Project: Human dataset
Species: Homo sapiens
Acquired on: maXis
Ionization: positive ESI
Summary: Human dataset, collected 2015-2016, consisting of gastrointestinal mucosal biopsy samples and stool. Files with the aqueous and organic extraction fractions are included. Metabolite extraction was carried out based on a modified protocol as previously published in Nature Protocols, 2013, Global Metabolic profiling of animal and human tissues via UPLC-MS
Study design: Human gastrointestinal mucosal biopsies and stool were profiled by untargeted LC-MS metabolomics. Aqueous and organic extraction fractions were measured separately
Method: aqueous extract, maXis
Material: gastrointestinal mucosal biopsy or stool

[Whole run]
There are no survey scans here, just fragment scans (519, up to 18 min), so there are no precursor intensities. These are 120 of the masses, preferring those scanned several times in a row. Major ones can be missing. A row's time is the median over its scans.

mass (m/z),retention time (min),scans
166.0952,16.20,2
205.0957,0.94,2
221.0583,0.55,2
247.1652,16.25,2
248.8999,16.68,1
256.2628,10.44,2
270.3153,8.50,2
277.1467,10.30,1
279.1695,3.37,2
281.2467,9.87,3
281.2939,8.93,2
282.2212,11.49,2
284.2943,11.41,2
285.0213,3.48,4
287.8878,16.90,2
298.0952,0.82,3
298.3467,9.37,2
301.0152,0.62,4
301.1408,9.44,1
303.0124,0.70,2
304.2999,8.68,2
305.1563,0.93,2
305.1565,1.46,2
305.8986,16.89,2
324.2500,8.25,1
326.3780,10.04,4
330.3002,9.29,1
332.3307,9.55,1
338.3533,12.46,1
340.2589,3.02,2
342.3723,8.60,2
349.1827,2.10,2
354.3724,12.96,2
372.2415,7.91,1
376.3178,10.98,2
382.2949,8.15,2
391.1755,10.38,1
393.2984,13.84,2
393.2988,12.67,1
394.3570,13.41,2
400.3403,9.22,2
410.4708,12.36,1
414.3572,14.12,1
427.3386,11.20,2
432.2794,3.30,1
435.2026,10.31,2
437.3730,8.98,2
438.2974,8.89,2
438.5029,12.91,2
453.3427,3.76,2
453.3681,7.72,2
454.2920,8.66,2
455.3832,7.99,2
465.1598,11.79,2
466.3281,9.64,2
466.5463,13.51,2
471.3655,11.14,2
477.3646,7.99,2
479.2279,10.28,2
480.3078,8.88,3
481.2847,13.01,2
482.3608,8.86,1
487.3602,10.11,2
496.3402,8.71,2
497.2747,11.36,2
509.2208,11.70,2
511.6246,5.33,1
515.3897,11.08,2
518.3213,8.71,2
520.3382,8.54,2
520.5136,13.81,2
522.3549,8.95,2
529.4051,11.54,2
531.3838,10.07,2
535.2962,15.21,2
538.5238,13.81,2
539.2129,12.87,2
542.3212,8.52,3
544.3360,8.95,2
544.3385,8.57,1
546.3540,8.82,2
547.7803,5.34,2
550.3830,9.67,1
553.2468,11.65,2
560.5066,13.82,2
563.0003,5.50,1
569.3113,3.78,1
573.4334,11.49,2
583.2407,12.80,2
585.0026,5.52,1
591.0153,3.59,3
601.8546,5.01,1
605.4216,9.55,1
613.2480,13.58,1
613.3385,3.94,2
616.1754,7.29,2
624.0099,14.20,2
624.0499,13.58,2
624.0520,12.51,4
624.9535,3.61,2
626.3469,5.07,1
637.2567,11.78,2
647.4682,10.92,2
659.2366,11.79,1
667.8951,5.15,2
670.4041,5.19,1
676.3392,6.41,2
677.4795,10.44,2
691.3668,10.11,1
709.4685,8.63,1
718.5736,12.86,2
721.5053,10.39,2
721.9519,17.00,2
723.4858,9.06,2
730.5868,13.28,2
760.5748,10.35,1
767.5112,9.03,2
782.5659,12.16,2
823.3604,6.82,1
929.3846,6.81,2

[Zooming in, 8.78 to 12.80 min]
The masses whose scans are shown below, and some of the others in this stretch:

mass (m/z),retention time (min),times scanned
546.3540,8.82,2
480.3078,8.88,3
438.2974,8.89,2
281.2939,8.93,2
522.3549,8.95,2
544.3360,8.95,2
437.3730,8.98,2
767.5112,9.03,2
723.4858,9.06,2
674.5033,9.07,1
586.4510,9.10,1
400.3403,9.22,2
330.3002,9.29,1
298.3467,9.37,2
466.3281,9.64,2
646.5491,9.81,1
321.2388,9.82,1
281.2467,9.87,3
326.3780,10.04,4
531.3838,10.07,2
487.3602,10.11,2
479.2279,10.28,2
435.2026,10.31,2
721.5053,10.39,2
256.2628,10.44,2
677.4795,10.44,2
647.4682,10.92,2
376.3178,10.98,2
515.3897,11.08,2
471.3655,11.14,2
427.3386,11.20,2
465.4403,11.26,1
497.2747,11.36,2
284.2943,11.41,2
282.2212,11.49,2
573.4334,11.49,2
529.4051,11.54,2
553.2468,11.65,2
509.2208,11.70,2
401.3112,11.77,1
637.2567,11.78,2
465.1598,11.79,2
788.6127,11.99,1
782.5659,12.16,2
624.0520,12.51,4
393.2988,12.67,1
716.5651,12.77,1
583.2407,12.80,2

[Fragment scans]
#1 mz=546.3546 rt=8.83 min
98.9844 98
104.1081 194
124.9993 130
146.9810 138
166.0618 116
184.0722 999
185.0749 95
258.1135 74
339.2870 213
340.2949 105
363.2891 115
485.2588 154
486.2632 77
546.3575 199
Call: Ion C28H53NO7P+, likely [M+H]+ of C28H52NO7P; structure open. Likely class: Glycerophospholipids.
Fragment ions:
m/z 98.9844 H4O4P+
m/z 104.1081 C5H14NO+
m/z 124.9993 C2H6O4P+
m/z 166.0618 C5H13NO3P+
m/z 184.0722 C5H15NO4P+
m/z 258.1135 C15H16NO3+
m/z 339.2870 C21H39O3+
m/z 363.2891 C23H39O3+
m/z 546.3575 precursor

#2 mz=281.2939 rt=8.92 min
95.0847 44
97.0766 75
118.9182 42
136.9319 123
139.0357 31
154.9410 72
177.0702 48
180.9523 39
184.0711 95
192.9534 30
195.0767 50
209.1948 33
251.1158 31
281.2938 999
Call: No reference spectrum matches. Formula: undetermined. By mass alone: 97.0766 C5H9N2+.

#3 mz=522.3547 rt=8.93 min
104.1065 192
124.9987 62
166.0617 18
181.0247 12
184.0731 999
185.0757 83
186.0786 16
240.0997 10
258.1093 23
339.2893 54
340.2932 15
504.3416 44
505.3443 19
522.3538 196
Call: LPC 18:1, C26H52NO7P, [M+H]+; lysophosphatidylcholine by its class-specific fragments.
Fragment ions:
m/z 104.1065 C5H14NO+
m/z 124.9987 C2H6O4P+
m/z 184.0731 C5H15NO4P+
m/z 339.2893 C21H39O3+
m/z 504.3416 C26H51NO6P+ (H2O lost)
m/z 522.3538 precursor

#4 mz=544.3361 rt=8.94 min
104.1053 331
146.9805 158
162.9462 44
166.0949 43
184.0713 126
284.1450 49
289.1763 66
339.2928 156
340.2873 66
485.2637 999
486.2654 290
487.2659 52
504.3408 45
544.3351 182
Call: Elutes with scan 3, and together they fit one molecule, C26H52NO7P, as [M+H]+ there and [M+Na]+ here. So this ion is probably C26H52NNaO7P+.
Fragment ions:
m/z 146.9805 C2H5NaO4P+
m/z 485.2637 C23H43NaO7P+ (C3H9N lost)
m/z 544.3351 precursor

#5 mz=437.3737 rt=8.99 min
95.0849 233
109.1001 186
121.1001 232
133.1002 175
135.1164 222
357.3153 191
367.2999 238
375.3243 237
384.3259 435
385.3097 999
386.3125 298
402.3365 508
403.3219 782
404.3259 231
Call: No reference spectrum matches. Ranked ion formulas (unconfirmed): C26H49N2O3+ 0.74. Top candidate: [M+H]+ of C26H48N2O3. Under C26H49N2O3+: assigned product ions: 402.3365 C26H44NO2+, 384.3259 C26H42NO+, 375.3243 C25H43O2+, 357.3153 C25H41O+, 135.1164 C10H15+, 133.1002 C10H13+, 121.1001 C9H13+, 109.1001 C8H13+, 95.0849 C7H11+. Mass differences fit H2O + NH3 to 402.3365.

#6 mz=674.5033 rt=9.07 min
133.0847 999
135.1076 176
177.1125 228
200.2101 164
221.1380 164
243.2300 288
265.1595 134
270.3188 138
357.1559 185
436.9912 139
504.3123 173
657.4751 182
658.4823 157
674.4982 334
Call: Best ion formula, uncertain: C33H72NO12+.

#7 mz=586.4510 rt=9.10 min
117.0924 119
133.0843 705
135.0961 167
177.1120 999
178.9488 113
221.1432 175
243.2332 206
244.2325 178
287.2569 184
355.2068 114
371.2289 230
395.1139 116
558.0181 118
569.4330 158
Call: [M+NH4]+ of C29H60O10; a weak lead is CCCCCCCCCCCOCCOCCOCCOCCOCCOCCOCCOCCOCCO or something close to it.
Fragment ions:
m/z 133.0843 C6H13O3+
m/z 177.1120 C8H17O4+
m/z 243.2332 C15H31O2+
m/z 287.2569 C17H35O3+
m/z 371.2289 C16H35O9+
Chance of each structure for C29H60O10 [M+NH4]+:
CCCCCCCCCCCOCCOCCOCCOCCOCCOCCOCCOCCOCCO: 15%
CCCCCCCCCCCCCOCOCOCCOCCOCCOCCOCCOCCOCCO: 3%
none of these: 82%

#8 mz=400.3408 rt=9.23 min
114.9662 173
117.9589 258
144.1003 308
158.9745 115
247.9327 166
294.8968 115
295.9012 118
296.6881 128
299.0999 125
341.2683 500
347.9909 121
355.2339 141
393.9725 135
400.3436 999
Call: The ion is C23H46NO4+. Some main peaks are unassigned, so the spectrum may be mixed.

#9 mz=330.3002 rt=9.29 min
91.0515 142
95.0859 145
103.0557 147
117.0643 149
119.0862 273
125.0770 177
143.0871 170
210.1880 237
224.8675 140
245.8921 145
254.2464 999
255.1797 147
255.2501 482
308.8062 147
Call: Best ion formula, uncertain: C19H40NO3+. Some main peaks are unassigned, so the spectrum may be mixed.

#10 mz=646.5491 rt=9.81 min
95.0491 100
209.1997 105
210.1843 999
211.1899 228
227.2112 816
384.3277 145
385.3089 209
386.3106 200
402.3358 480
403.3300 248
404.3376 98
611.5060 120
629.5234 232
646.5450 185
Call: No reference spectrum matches. Ranked ion formulas (unconfirmed): C39H72N3O4+ 0.23. Mass differences fit NH3 to 629.5234.

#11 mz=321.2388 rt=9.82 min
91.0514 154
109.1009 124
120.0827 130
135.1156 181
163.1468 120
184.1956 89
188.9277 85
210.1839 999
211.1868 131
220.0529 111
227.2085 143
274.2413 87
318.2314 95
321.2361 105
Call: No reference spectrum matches. Formula: undetermined. By mass alone: 109.1009 C8H13+.

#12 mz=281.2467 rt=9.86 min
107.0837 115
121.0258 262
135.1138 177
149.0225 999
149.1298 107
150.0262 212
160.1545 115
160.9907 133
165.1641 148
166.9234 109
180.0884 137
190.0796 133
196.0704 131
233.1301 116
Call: Best ion formula, uncertain: C18H33O2+. Some main peaks are unassigned, so the spectrum may be mixed.

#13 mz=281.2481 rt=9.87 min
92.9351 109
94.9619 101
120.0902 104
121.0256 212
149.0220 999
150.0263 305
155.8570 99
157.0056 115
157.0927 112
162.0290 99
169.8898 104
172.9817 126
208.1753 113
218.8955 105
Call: Best ion formula, uncertain: C18H33O2+. This scan alone may not settle the call. Some main peaks are unassigned, so the spectrum may be mixed.

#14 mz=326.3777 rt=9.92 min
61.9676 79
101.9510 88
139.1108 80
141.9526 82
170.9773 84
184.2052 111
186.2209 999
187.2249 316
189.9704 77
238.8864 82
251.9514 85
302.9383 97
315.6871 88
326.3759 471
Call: [M]+ of C22H48N; a weak lead is Didecyl-dimethylammonium, CCCCCCCCCC[N+](C)(C)CCCCCCCCCC or something close to it. Likely class: Organonitrogen compounds.
Fragment ions:
m/z 184.2052 C12H26N+
m/z 186.2209 C12H28N+
m/z 326.3759 precursor

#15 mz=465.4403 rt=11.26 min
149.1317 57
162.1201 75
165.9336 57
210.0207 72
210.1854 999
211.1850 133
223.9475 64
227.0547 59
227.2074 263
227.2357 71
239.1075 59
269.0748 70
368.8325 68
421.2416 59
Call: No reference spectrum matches. Ranked ion formulas (unconfirmed): C29H57N2O2+ 0.20.

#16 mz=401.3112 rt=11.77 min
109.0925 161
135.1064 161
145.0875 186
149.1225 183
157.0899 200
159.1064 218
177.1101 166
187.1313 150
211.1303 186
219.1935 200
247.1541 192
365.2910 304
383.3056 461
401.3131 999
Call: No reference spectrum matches. Formula: undetermined. Mass differences fit 2 H2O to 365.2910.

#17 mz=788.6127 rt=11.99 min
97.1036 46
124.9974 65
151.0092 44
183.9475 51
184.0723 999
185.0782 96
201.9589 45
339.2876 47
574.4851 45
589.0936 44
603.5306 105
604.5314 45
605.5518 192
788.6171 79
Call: Ion C44H87NO8P+, likely [M+H]+ of C44H86NO8P; structure open. Likely class: Glycerophospholipids.
Fragment ions:
m/z 184.0723 C5H15NO4P+
m/z 339.2876 C21H39O3+
m/z 603.5306 C39H71O4+
m/z 788.6171 precursor

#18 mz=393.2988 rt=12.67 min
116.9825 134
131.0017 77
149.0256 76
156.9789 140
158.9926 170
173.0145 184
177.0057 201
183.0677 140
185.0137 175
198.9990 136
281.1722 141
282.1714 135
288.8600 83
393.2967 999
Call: Best ion formula, uncertain: C22H42NaO4+. This scan alone may not settle the call. Some main peaks are unassigned, so the spectrum may be mixed.

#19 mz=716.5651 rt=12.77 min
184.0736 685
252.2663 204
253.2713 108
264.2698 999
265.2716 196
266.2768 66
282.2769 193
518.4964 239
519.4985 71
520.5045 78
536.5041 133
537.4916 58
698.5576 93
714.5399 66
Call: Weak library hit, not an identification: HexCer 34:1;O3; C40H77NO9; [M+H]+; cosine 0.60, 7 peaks. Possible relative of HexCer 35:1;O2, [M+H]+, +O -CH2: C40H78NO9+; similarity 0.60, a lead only. Formula: undetermined. Mass differences fit C6H12O6 to 536.5041.

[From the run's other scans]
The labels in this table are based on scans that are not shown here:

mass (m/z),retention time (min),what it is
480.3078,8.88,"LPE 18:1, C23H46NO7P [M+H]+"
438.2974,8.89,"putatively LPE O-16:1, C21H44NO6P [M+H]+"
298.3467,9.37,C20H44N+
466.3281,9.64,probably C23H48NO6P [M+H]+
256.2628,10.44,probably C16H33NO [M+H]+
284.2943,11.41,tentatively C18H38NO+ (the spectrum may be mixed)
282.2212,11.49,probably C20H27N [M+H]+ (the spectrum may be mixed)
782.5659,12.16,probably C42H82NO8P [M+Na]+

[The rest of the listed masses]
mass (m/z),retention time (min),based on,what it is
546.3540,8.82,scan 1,probably C28H52NO7P [M+H]+
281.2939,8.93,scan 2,unknown
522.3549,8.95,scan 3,"LPC 18:1, C26H52NO7P [M+H]+"
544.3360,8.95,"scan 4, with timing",probably [M+Na]+ of the molecule that gives 522.3549 (LPC 18:1)
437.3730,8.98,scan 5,unknown
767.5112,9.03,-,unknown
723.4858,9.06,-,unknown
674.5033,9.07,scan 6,tentatively C33H72NO12+
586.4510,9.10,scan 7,"tentatively CCCCCCCCCCCOCCOCCOCCOCCOCCOCCOCCOCCOCCO or an isomer, C29H60O10 [M+NH4]+, usually a lab contaminant"
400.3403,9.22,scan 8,probably C23H46NO4+ (the spectrum may be mixed)
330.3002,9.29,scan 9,tentatively C19H40NO3+ (the spectrum may be mixed)
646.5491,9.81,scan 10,unknown
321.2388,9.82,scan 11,unknown
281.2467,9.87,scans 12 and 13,tentatively C18H33O2+ (the spectrum may be mixed)
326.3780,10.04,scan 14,"tentatively Didecyl-dimethylammonium or an isomer, C22H48N [M]+, usually a lab contaminant"
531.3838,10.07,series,"likely a PEG-type polymer or detergent, one of a series 44.026 Da apart in neutral mass"
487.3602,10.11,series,"likely a PEG-type polymer or detergent, one of a series 44.026 Da apart in neutral mass"
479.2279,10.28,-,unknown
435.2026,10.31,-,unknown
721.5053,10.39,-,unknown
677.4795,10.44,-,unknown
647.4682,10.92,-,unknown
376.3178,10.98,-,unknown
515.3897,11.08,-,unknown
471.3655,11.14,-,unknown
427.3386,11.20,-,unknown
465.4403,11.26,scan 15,unknown
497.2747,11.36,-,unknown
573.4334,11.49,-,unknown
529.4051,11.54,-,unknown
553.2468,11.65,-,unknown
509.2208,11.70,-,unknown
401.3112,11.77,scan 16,unknown
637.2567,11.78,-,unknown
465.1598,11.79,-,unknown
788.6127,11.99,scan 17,probably C44H86NO8P [M+H]+
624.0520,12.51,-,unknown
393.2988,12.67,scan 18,tentatively C22H42NaO4+ (the spectrum may be mixed)
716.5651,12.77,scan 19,unknown
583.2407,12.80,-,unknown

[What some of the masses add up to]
- At 8.95 min, 2 masses probably come from one molecule, LPC 18:1 (C26H52NO7P): 522.3549 [M+H]+ and 544.3360 [M+Na]+.